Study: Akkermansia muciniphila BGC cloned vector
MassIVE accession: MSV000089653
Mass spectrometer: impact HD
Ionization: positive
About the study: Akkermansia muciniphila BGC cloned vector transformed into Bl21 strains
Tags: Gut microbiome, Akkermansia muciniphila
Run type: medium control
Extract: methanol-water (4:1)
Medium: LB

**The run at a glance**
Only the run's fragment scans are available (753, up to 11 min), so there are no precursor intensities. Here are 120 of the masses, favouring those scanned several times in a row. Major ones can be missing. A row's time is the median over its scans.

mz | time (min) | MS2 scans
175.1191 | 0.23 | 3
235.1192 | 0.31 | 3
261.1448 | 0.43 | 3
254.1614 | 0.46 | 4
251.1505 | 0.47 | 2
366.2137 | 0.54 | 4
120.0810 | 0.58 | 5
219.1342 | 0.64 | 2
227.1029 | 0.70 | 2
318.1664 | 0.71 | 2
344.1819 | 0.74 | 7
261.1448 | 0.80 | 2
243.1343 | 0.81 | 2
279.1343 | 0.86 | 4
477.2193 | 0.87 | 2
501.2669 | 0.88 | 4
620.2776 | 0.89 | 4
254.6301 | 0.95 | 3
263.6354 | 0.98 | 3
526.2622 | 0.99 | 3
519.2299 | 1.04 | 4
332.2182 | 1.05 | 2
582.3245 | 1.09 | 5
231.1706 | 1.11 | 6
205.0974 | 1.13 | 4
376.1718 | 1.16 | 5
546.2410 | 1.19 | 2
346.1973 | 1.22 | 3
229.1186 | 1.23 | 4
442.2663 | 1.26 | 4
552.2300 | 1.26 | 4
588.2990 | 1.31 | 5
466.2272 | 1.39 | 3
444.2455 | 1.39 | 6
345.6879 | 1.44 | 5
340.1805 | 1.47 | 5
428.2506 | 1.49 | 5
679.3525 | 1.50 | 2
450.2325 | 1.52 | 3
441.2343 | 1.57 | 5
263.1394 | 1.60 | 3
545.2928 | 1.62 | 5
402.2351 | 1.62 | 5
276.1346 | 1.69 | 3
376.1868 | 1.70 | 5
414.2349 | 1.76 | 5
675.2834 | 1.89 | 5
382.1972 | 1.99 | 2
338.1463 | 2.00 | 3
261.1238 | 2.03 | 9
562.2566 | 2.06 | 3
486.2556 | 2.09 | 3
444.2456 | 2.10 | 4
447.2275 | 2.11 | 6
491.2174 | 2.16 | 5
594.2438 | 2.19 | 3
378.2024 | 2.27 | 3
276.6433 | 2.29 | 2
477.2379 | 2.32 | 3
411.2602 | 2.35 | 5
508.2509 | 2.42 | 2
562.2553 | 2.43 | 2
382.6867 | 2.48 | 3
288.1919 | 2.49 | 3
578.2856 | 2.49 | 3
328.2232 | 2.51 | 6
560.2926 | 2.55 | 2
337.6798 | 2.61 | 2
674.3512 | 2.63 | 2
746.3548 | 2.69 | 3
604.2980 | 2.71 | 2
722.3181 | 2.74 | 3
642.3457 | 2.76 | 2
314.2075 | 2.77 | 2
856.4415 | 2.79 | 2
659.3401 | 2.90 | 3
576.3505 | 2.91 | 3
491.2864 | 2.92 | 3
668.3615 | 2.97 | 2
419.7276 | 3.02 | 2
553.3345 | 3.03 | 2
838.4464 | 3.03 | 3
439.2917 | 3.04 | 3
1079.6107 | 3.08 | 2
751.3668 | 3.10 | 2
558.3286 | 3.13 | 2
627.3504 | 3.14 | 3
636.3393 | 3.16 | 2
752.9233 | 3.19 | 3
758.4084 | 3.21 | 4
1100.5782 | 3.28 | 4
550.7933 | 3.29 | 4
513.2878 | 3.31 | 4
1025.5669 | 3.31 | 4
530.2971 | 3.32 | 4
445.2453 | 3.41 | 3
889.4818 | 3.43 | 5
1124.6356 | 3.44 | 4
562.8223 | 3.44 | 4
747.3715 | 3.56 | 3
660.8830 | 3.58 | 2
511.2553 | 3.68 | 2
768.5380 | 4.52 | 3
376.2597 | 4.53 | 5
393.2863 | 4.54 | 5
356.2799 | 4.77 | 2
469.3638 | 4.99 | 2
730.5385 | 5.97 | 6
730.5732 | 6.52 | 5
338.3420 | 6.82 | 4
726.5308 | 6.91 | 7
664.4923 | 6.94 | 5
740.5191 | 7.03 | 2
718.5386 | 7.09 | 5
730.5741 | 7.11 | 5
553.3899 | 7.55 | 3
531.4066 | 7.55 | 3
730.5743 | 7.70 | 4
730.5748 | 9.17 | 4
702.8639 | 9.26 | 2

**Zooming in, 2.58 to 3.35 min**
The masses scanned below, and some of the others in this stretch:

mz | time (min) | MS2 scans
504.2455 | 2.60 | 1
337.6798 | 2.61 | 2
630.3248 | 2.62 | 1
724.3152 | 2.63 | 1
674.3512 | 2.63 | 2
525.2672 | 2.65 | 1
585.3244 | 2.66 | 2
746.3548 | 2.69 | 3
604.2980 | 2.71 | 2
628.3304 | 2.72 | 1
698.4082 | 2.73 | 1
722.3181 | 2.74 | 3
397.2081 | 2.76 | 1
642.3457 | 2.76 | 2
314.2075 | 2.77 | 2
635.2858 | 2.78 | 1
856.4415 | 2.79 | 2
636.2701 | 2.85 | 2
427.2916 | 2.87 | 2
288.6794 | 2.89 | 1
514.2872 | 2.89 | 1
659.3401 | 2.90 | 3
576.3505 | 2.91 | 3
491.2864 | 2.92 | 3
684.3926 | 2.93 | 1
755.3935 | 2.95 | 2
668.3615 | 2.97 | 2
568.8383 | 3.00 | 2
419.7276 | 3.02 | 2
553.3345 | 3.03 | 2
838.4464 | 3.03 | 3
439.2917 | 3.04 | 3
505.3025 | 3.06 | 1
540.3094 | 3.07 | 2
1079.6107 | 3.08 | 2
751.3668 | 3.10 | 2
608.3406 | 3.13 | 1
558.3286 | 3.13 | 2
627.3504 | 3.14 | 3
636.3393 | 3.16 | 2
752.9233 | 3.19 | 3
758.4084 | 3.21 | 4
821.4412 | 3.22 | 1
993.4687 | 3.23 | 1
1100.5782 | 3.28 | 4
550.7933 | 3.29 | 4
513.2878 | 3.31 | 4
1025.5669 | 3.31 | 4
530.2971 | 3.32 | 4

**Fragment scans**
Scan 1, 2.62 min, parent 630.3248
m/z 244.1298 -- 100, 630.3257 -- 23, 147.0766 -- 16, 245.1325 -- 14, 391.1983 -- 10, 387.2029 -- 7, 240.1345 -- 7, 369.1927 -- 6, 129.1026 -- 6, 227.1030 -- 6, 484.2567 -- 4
Ion C30H44N7O8+, likely [M+H]+ of C30H43N7O8; structure open.
Peak assignments:
- 630.3257 = C30H44N7O8+ precursor
- 391.1983 = C19H27N4O5+
- 244.1298 = C10H18N3O4+
- 240.1345 = C11H18N3O3+
- 227.1030 = C10H15N2O4+
- 147.0766 = C5H11N2O3+
- 129.1026 = C6H13N2O+
Ranked candidates for C30H43N7O8 [M+H]+:
- NCCCCC(NC(=O)C1CCC(=O)N1)C(=O)NC(Cc1ccccc1)C(=O)N1CCCC1C(=O)NC(CCC(N)=O)C(=O)O (in silico) 23%
- not listed 77%

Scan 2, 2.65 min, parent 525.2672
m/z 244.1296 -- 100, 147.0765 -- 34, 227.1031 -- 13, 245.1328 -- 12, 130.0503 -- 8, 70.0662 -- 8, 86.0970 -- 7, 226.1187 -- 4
Composition C23H37N6O8+; not identified further. Likely class: Polypeptides.
Peak assignments:
- 244.1296 = C10H18N3O4+
- 227.1031 = C10H15N2O4+
- 147.0765 = C5H11N2O3+
- 130.0503 = C5H8NO3+
- 86.0970 = C5H12N+
- 70.0662 = C4H8N+

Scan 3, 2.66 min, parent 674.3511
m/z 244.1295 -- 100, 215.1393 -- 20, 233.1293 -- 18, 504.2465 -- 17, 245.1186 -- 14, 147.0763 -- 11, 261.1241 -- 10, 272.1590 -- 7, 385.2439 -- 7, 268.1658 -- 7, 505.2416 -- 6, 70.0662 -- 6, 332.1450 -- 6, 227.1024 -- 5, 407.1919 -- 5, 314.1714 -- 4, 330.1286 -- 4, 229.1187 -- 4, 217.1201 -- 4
Ion C32H48N7O9+, likely [M+H]+ of C32H47N7O9; structure open.
Peak assignments:
- 505.2416 = C23H33N6O7+
- 504.2465 = C24H34N5O7+
- 385.2439 = C17H37O9+
- 332.1450 = C25H18N+
- 330.1286 = C25H16N+
- 314.1714 = C14H24N3O5+
- 268.1658 = C13H22N3O3+
- 261.1241 = C14H17N2O3+
- 245.1186 = C15H17O3+
- 244.1295 = C10H18N3O4+
- 233.1293 = C13H17N2O2+
- 215.1393 = C10H19N2O3+
- 147.0763 = C5H11N2O3+
- 70.0662 = C4H8N+
Ranked candidates for C32H47N7O9 [M+H]+:
- CC(N)C(=O)NC(C(=O)N1CCCC1C(=O)NC(Cc1ccc(O)cc1)C(=O)N1CCCC1C(=O)NC(CCC(N)=O)C(=O)O)C(C)C 13%
- CCC(C)C(NC(=O)CN)C(=O)N1CCCC1C(=O)NC(Cc1ccc(O)cc1)C(=O)N1CCCC1C(=O)NC(CCC(N)=O)C(=O)O (in silico) 5%
- not listed 82%

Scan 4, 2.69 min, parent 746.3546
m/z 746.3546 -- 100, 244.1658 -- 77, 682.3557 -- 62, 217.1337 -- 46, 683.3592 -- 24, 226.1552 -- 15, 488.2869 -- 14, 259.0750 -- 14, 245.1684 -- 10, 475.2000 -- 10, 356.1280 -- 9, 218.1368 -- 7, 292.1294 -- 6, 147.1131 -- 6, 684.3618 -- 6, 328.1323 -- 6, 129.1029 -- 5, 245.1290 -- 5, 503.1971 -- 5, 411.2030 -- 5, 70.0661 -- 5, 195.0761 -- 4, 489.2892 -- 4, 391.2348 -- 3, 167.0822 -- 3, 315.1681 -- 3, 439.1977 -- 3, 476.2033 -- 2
Ion C35H52N7O9S+, likely [M+H]+ of C35H51N7O9S; structure open. Likely class: Polypeptides.
Peak assignments:
- 746.3546 = C35H52N7O9S+ precursor
- 503.1971 = C24H31N4O6S+
- 292.1294 = C14H18N3O4+
- 245.1290 = C14H17N2O2+
- 244.1658 = C11H22N3O3+
- 226.1552 = C11H20N3O2+
- 217.1337 = C13H17N2O+
- 167.0822 = C8H11N2O2+
- 147.1131 = C6H15N2O2+
- 129.1029 = C6H13N2O+
- 70.0661 = C4H8N+
Ranked candidates for C35H51N7O9S [M+H]+:
- CS(=O)CCC(NC(=O)C1CCC(=O)N1)C(=O)N1CCCC1C(=O)NC(Cc1ccccc1)C(=O)N1CCCC1C(=O)NC(CCCCN)C(=O)O (in silico) 20%
- not listed 80%

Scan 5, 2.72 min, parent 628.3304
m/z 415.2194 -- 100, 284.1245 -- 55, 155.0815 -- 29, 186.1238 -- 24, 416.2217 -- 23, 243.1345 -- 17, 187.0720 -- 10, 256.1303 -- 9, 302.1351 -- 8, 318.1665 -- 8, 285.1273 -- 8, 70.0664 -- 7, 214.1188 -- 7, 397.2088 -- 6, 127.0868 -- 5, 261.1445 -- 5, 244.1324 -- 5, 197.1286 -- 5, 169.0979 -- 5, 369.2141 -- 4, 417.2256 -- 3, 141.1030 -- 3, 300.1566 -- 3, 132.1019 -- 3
Ion C27H46N7O10+, likely [M+H]+ of C27H45N7O10; structure open.
Peak assignments:
- 415.2194 = C18H31N4O7+
- 318.1665 = C13H24N3O6+
- 302.1351 = C12H20N3O6+
- 284.1245 = C12H18N3O5+
- 261.1445 = C11H21N2O5+
- 256.1303 = C11H18N3O4+
- 243.1345 = C11H19N2O4+
- 214.1188 = C9H16N3O3+
- 197.1286 = C10H17N2O2+
- 187.0720 = C7H11N2O4+
- 186.1238 = C8H16N3O2+
- 169.0979 = C8H13N2O2+
- 155.0815 = C7H11N2O2+
- 127.0868 = C6H11N2O+
Ranked candidates for C27H45N7O10 [M+H]+:
- CCC(C)C(NC(=O)C(CCC(=O)O)NC(=O)CNC(=O)C1CCCN1C(=O)C(NC(=O)C(N)CC(N)=O)C(C)C)C(=O)O (in silico) 8%
- CC(C)CC(NC(=O)C(CCC(=O)O)NC(=O)CNC(=O)C1CCCN1C(=O)C(NC(=O)C(N)CC(N)=O)C(C)C)C(=O)O (in silico) 3%
- not listed 89%

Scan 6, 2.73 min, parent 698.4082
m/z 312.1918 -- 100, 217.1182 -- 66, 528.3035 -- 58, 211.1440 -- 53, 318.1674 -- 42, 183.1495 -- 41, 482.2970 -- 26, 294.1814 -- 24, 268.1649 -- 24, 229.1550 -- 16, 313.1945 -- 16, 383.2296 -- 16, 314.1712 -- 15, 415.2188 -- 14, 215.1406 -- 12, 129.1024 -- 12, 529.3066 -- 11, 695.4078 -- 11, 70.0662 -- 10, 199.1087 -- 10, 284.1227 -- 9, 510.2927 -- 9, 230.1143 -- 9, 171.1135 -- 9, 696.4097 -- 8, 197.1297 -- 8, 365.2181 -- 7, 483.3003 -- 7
Ion C32H56N7O10+, likely [M+H]+ of C32H55N7O10; structure open.
Peak assignments:
- 528.3035 = C24H42N5O8+
- 510.2927 = C24H40N5O7+
- 482.2970 = C22H44NO10+
- 365.2181 = C17H33O8+
- 314.1712 = C14H24N3O5+
- 294.1814 = C15H24N3O3+
- 268.1649 = C11H20N6O2+•
- 230.1143 = C9H16N3O4+
- 229.1550 = C11H21N2O3+
- 217.1182 = C9H17N2O4+
- 215.1406 = C10H19N2O3+
- 211.1440 = C11H19N2O2+
- 199.1087 = C9H15N2O3+
- 197.1297 = C10H17N2O2+
- 183.1495 = C10H19N2O+
- 171.1135 = C8H15N2O2+
- 129.1024 = C6H13N2O+
- 70.0662 = C4H8N+

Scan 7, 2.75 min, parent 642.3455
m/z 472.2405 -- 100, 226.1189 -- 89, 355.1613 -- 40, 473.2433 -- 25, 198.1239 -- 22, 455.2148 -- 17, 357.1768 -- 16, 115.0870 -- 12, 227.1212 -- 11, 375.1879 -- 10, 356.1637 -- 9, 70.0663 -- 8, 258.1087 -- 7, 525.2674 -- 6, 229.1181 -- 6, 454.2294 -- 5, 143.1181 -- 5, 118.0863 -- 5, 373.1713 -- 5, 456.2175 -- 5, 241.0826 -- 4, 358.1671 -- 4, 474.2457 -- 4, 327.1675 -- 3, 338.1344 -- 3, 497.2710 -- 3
Ion C28H48N7O10+, likely [M+H]+ of C28H47N7O10; structure open. Likely class: Polypeptides.
Peak assignments:
- 525.2674 = C23H37N6O8+
- 472.2405 = C20H34N5O8+
- 455.2148 = C20H31N4O8+
- 375.1879 = C15H27N4O7+
- 357.1768 = C14H29O10+
- 258.1087 = C10H16N3O5+
- 229.1181 = C10H17N2O4+
- 226.1189 = C10H16N3O3+
- 198.1239 = C9H16N3O2+
- 143.1181 = C7H15N2O+
- 118.0863 = C5H12NO2+
- 115.0870 = C5H11N2O+
- 70.0663 = C4H8N+
Ranked candidates for C28H47N7O10 [M+H]+:
- CCC(C)C(NC(=O)CN)C(=O)N1CCCC1C(=O)NC(CCC(N)=O)C(=O)NC(CCC(=O)O)C(=O)NC(C(=O)O)C(C)C (in silico) 10%
- not listed 90%

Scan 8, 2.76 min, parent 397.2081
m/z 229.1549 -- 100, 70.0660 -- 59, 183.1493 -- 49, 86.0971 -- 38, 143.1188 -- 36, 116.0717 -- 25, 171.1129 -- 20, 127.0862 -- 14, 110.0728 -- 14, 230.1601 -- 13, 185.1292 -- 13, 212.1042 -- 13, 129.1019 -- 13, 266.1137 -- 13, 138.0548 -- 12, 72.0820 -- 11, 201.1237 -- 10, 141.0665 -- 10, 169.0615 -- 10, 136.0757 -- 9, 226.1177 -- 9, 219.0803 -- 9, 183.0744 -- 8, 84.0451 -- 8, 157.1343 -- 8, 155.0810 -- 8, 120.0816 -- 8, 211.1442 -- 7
Ion C18H29N4O6+, likely [M+H]+ of C18H28N4O6; structure open. Likely class: Polypeptides.
Peak assignments:
- 266.1137 = C12H16N3O4+
- 229.1549 = C11H21N2O3+
- 219.0803 = C16H11O+
- 212.1042 = C9H14N3O3+
- 211.1442 = C11H19N2O2+
- 201.1237 = C9H17N2O3+
- 185.1292 = C9H17N2O2+
- 183.1493 = C10H19N2O+
- 171.1129 = C8H15N2O2+
- 169.0615 = C7H9N2O3+
- 157.1343 = C8H17N2O+
- 155.0810 = C7H11N2O2+
- 143.1188 = C7H15N2O+
- 141.0665 = C6H9N2O2+
- 138.0548 = C7H8NO2+
- 136.0757 = C8H10NO+
- 129.1019 = C6H13N2O+
- 127.0862 = C6H11N2O+
- 120.0816 = C8H10N+
- 116.0717 = C5H10NO2+
- 86.0971 = C5H12N+
- 84.0451 = C4H6NO+
- 70.0660 = C4H8N+
Ranked candidates for C18H28N4O6 [M+H]+:
- CCC(C)C(NC(=O)C1CCCN1C(=O)CNC(=O)C1CCC(=O)N1)C(=O)O (in silico) 11%
- CC(C)CC(NC(=O)C1CCCN1C(=O)CNC(=O)C1CCC(=O)N1)C(=O)O (in silico) 4%
- not listed 85%

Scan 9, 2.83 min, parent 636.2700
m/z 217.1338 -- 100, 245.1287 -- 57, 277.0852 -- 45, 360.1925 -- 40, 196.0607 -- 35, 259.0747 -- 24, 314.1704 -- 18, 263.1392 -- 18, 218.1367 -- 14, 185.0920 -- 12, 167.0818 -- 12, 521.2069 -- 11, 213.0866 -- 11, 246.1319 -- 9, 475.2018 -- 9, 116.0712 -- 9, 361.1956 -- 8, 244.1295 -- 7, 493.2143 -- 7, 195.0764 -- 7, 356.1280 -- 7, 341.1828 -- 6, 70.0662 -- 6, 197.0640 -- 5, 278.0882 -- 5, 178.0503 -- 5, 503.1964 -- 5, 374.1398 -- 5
Ion C29H42N5O9S+, likely [M+H]+ of C29H41N5O9S; structure open. Likely class: Polypeptides.
Peak assignments:
- 521.2069 = C24H33N4O7S+
- 503.1964 = C24H31N4O6S+
- 374.1398 = C15H24N3O6S+
- 356.1280 = C15H22N3O5S+
- 314.1704 = C18H24N3S+
- 263.1392 = C14H19N2O3+
- 245.1287 = C14H17N2O2+
- 244.1295 = C10H18N3O4+
- 217.1338 = C13H17N2O+
- 213.0866 = C7H11N5O3+•
- 196.0607 = C9H10NO4+
- 195.0764 = C9H11N2O3+
- 185.0920 = C8H13N2O3+
- 178.0503 = C9H8NO3+
- 167.0818 = C8H11N2O2+
- 116.0712 = C5H10NO2+
- 70.0662 = C4H8N+
Ranked candidates for C29H41N5O9S [M+H]+:
- CS(=O)CCC(NC(=O)C(N)CCC(=O)O)C(=O)N1CCCC1C(=O)NC(Cc1ccccc1)C(=O)N1CCCC1C(=O)O (in silico) 22%
- not listed 78%

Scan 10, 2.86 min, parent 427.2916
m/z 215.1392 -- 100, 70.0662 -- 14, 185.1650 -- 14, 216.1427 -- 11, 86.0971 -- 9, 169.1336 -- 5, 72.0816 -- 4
Ion C21H39N4O5+, likely [M+H]+ of C21H38N4O5; structure open. Likely class: Polypeptides.
Peak assignments:
- 215.1392 = C10H19N2O3+
- 185.1650 = C10H21N2O+
- 169.1336 = C9H17N2O+
- 86.0971 = C5H12N+
- 72.0816 = C4H10N+
- 70.0662 = C4H8N+
Ranked candidates for C21H38N4O5 [M+H]+:
- CC(C)CC(NC(=O)C(N)C(C)C)C(=O)N1CCCC1C(=O)NC(C(=O)O)C(C)C 15%
- CCC(C)C(NC(=O)C(N)C(C)C)C(=O)N1CCCC1C(=O)NC(C(=O)O)C(C)C (in silico) 7%
- not listed 78%

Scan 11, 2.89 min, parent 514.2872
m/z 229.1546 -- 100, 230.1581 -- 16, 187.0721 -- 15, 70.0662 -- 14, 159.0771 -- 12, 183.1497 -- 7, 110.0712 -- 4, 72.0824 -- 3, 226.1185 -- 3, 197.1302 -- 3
Composition C23H40N5O8+; not identified further.
Peak assignments:
- 229.1546 = C11H21N2O3+
- 187.0721 = C7H11N2O4+
- 183.1497 = C10H19N2O+
- 159.0771 = C6H11N2O3+
- 70.0662 = C4H8N+

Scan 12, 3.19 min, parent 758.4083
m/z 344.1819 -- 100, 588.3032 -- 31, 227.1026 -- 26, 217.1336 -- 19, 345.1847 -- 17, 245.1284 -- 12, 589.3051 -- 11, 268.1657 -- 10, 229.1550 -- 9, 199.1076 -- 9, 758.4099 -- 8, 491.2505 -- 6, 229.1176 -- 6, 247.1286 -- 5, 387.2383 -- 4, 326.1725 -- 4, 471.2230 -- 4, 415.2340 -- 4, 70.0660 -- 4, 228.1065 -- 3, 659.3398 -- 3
Ion C37H56N7O10+, likely [M+H]+ of C37H55N7O10; structure open.
Peak assignments:
- 758.4099 = C37H56N7O10+ precursor
- 588.3032 = C29H42N5O8+
- 387.2383 = C20H35O7+
- 344.1819 = C15H26N3O6+
- 268.1657 = C13H22N3O3+
- 245.1284 = C14H17N2O2+
- 229.1550 = C11H21N2O3+
- 227.1026 = C10H15N2O4+
- 217.1336 = C13H17N2O+
- 199.1076 = C9H15N2O3+
Ranked candidates for C37H55N7O10 [M+H]+:
- CC(NC(=O)C(N)C(C)C)C(=O)N1CCCC1C(=O)NC(Cc1ccccc1)C(=O)N1CCCC1C(=O)NC(CCC(=O)O)C(=O)NC(C(=O)O)C(C)C (in silico) 22%
- not listed 78%

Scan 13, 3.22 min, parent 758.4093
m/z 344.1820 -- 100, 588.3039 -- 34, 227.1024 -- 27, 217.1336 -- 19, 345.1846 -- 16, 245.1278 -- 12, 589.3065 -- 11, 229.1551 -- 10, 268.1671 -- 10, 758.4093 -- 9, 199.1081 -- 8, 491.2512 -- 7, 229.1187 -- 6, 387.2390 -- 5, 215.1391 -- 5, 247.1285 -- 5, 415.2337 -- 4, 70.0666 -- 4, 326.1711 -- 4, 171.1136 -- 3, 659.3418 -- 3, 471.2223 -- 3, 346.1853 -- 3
Ion C37H56N7O10+, likely [M+H]+ of C37H55N7O10; structure open. Likely class: Carboxylic acids and derivatives.
Peak assignments:
- 758.4093 = C37H56N7O10+ precursor
- 588.3039 = C29H42N5O8+
- 491.2512 = C24H35N4O7+
- 387.2390 = C20H35O7+
- 344.1820 = C15H26N3O6+
- 268.1671 = C13H22N3O3+
- 245.1278 = C12H15N5O+•
- 229.1551 = C11H21N2O3+
- 229.1187 = C10H17N2O4+
- 227.1024 = C8H13N5O3+•
- 217.1336 = C13H17N2O+
- 215.1391 = C10H19N2O3+
- 199.1081 = C9H15N2O3+
Ranked candidates for C37H55N7O10 [M+H]+:
- CC(NC(=O)C(N)C(C)C)C(=O)N1CCCC1C(=O)NC(Cc1ccccc1)C(=O)N1CCCC1C(=O)NC(CCC(=O)O)C(=O)NC(C(=O)O)C(C)C (in silico) 22%
- not listed 78%

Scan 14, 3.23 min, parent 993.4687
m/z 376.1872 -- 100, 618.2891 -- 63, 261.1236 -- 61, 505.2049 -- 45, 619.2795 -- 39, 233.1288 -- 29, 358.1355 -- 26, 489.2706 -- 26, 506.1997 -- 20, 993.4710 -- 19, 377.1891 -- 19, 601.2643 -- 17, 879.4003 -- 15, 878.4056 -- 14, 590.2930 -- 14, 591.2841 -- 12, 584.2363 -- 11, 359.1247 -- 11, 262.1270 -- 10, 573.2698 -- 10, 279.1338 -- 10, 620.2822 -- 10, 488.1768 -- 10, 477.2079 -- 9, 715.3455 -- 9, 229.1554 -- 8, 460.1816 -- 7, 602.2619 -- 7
Ion C47H65N10O14+, likely [M+H]+ of C47H64N10O14; structure open. A better scan would help confirm this.
Peak assignments:
- 993.4710 = C47H65N10O14+ precursor
- 879.4003 = C41H55N10O12+
- 878.4056 = C42H56N9O12+
- 376.1872 = C19H26N3O5+
- 359.1247 = C18H19N2O6+
- 279.1338 = C12H17N5O3+•
- 261.1236 = C14H17N2O3+
- 233.1288 = C13H17N2O2+
- 229.1554 = C11H21N2O3+

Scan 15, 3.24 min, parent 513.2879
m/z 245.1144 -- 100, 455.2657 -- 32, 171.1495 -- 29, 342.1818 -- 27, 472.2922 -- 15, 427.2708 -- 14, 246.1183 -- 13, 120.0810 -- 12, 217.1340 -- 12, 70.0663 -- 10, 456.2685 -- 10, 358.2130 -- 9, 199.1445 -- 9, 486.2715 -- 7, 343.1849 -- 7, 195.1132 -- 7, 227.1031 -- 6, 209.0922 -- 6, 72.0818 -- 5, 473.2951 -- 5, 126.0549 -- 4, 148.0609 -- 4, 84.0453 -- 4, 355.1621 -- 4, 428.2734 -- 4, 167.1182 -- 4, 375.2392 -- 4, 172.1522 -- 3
Fragments with one fitting formula: 171.1495 C9H19N2O+, 120.0810 C8H10N+. No confident formula. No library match.

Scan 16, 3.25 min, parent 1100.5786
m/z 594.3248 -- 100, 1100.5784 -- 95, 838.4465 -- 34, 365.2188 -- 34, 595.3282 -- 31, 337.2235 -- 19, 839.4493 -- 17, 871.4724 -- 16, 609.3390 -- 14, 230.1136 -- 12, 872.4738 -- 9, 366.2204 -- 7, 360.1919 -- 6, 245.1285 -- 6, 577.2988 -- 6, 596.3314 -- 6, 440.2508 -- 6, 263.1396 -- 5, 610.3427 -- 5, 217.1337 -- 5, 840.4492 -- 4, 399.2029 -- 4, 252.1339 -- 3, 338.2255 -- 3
Composition C55H78N11O13+; not identified further. Likely class: Carboxylic acids and derivatives.
Peak assignments:
- 1100.5784 = C55H78N11O13+ precursor
- 263.1396 = C14H19N2O3+
- 245.1285 = C14H17N2O2+
- 230.1136 = C9H16N3O4+
- 217.1337 = C13H17N2O+

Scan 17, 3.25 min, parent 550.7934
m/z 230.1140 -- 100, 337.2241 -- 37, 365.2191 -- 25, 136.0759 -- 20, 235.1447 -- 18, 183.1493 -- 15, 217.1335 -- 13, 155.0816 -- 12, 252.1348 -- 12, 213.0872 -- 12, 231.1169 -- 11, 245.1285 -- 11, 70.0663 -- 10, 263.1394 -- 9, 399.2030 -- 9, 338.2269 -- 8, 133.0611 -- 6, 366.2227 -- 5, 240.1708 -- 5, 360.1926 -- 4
Fragments with one fitting formula: 155.0816 C7H11N2O2+, 136.0759 C8H10NO+. No confident formula. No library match.

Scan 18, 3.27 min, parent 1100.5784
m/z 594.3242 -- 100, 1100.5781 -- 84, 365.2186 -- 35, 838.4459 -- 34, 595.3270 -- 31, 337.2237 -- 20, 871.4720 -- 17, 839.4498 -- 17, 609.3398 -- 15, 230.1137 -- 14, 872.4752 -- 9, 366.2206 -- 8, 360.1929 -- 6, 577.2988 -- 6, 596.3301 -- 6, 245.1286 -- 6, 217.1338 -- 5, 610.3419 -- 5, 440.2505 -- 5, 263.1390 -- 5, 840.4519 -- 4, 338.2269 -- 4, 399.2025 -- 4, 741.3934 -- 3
Composition C55H78N11O13+; not identified further. Likely class: Carboxylic acids and derivatives.
Peak assignments:
- 1100.5781 = C55H78N11O13+ precursor
- 360.1929 = C19H26N3O4+
- 263.1390 = C14H19N2O3+
- 245.1286 = C14H17N2O2+
- 230.1137 = C9H16N3O4+
- 217.1338 = C13H17N2O+

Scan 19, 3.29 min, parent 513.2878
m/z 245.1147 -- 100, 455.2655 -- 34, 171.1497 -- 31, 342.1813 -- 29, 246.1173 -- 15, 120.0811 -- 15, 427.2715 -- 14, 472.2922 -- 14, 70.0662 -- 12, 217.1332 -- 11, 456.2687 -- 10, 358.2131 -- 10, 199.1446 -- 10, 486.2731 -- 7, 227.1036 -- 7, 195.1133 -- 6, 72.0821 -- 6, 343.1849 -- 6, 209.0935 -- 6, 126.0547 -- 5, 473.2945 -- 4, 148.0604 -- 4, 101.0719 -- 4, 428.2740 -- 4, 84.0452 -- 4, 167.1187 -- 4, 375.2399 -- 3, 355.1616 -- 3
Fragments with one fitting formula: 171.1497 C9H19N2O+, 120.0811 C8H10N+. No confident formula. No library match.

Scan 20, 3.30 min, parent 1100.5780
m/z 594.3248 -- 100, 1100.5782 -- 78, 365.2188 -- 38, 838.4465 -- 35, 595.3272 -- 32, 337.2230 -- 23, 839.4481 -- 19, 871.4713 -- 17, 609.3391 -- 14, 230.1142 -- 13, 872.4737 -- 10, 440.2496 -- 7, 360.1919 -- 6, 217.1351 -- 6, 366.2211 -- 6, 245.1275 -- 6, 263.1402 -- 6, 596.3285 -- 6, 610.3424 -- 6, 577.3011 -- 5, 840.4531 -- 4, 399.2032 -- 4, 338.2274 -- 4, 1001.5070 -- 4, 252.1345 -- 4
Composition C55H78N11O13+; not identified further. Likely class: Carboxylic acids and derivatives.
Peak assignments:
- 1100.5782 = C55H78N11O13+ precursor
- 440.2496 = C19H38NO10+
- 263.1402 = C14H19N2O3+
- 245.1275 = C10H13N8+
- 230.1142 = C9H16N3O4+
- 217.1351 = C13H17N2O+

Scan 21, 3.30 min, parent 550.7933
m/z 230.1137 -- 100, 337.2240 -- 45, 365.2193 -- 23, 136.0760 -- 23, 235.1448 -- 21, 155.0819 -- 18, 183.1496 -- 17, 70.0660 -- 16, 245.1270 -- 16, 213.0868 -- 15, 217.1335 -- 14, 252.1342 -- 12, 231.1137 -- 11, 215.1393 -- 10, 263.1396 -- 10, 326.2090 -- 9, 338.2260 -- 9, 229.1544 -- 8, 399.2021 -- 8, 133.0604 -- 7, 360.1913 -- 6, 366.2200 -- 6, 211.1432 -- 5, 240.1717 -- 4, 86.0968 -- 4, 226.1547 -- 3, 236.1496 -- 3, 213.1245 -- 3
Fragments with one fitting formula: 155.0819 C7H11N2O2+, 136.0760 C8H10NO+. No confident formula. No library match.

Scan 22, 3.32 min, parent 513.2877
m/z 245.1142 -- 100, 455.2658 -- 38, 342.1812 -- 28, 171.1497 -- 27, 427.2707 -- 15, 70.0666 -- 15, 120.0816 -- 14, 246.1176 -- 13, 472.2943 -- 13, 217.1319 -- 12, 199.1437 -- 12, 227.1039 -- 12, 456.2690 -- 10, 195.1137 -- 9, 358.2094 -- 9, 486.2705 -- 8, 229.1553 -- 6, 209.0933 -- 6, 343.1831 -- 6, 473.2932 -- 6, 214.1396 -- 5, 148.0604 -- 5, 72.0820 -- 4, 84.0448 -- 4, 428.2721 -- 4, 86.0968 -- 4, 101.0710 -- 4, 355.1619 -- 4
Fragments with one fitting formula: 171.1497 C9H19N2O+, 120.0816 C8H10N+. No confident formula. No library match.

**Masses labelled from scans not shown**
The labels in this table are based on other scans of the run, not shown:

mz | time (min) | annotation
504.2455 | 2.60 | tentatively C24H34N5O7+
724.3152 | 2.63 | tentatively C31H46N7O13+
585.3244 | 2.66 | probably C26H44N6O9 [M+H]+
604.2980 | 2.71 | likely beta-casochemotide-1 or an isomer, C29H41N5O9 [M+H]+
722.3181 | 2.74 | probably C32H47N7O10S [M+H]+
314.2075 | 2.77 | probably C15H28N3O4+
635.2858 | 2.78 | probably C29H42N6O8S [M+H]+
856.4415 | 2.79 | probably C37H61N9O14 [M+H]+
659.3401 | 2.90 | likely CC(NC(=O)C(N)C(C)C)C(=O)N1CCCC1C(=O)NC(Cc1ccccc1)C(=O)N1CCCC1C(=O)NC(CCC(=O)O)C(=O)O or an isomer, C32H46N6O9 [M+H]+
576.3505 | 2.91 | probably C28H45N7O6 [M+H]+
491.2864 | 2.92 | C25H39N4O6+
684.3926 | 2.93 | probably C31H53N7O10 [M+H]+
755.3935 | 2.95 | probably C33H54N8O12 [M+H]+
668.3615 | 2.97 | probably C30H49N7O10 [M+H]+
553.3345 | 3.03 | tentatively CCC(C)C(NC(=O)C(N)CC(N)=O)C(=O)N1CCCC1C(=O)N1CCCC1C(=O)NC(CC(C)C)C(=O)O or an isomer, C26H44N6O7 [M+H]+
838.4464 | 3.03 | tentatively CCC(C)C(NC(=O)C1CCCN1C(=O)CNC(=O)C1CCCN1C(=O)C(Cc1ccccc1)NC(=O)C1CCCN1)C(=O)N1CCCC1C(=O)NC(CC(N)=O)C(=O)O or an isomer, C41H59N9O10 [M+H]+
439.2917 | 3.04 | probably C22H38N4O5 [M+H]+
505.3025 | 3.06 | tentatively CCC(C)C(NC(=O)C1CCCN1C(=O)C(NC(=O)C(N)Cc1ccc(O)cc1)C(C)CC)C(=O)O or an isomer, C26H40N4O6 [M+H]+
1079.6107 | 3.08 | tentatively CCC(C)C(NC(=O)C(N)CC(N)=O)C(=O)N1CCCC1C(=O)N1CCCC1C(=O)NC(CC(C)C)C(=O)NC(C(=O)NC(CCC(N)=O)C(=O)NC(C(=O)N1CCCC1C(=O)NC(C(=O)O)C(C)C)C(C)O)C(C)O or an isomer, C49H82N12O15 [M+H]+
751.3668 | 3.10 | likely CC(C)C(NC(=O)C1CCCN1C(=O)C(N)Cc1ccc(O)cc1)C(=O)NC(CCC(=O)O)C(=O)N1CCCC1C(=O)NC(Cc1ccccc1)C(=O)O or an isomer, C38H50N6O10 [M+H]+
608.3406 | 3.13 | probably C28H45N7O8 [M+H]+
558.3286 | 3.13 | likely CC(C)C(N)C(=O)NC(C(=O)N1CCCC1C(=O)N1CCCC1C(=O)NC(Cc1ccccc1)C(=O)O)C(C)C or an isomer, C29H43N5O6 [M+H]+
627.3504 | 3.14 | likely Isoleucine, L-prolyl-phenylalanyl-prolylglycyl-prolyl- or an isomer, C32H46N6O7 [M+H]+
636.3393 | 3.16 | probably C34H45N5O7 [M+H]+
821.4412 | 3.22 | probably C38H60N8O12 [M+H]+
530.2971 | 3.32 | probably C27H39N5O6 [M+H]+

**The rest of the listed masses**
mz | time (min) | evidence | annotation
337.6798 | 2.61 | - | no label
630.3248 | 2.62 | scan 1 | probably C30H43N7O8 [M+H]+
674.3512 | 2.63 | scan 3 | probably C32H47N7O9 [M+H]+
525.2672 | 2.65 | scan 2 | C23H37N6O8+
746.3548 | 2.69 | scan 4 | probably C35H51N7O9S [M+H]+
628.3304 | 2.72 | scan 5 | probably C27H45N7O10 [M+H]+
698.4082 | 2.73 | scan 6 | probably C32H55N7O10 [M+H]+
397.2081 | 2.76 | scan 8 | probably C18H28N4O6 [M+H]+
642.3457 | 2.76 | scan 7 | probably C28H47N7O10 [M+H]+
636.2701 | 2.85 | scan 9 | probably C29H41N5O9S [M+H]+
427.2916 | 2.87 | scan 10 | probably C21H38N4O5 [M+H]+
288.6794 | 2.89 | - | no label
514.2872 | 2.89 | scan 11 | C23H40N5O8+
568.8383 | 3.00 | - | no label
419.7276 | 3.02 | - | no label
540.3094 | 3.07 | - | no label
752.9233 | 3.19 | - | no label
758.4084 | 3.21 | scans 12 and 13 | probably C37H55N7O10 [M+H]+
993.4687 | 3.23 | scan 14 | probably C47H64N10O14 [M+H]+
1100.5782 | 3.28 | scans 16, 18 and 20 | C55H78N11O13+
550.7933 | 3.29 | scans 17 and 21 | no label
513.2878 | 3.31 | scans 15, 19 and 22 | no label
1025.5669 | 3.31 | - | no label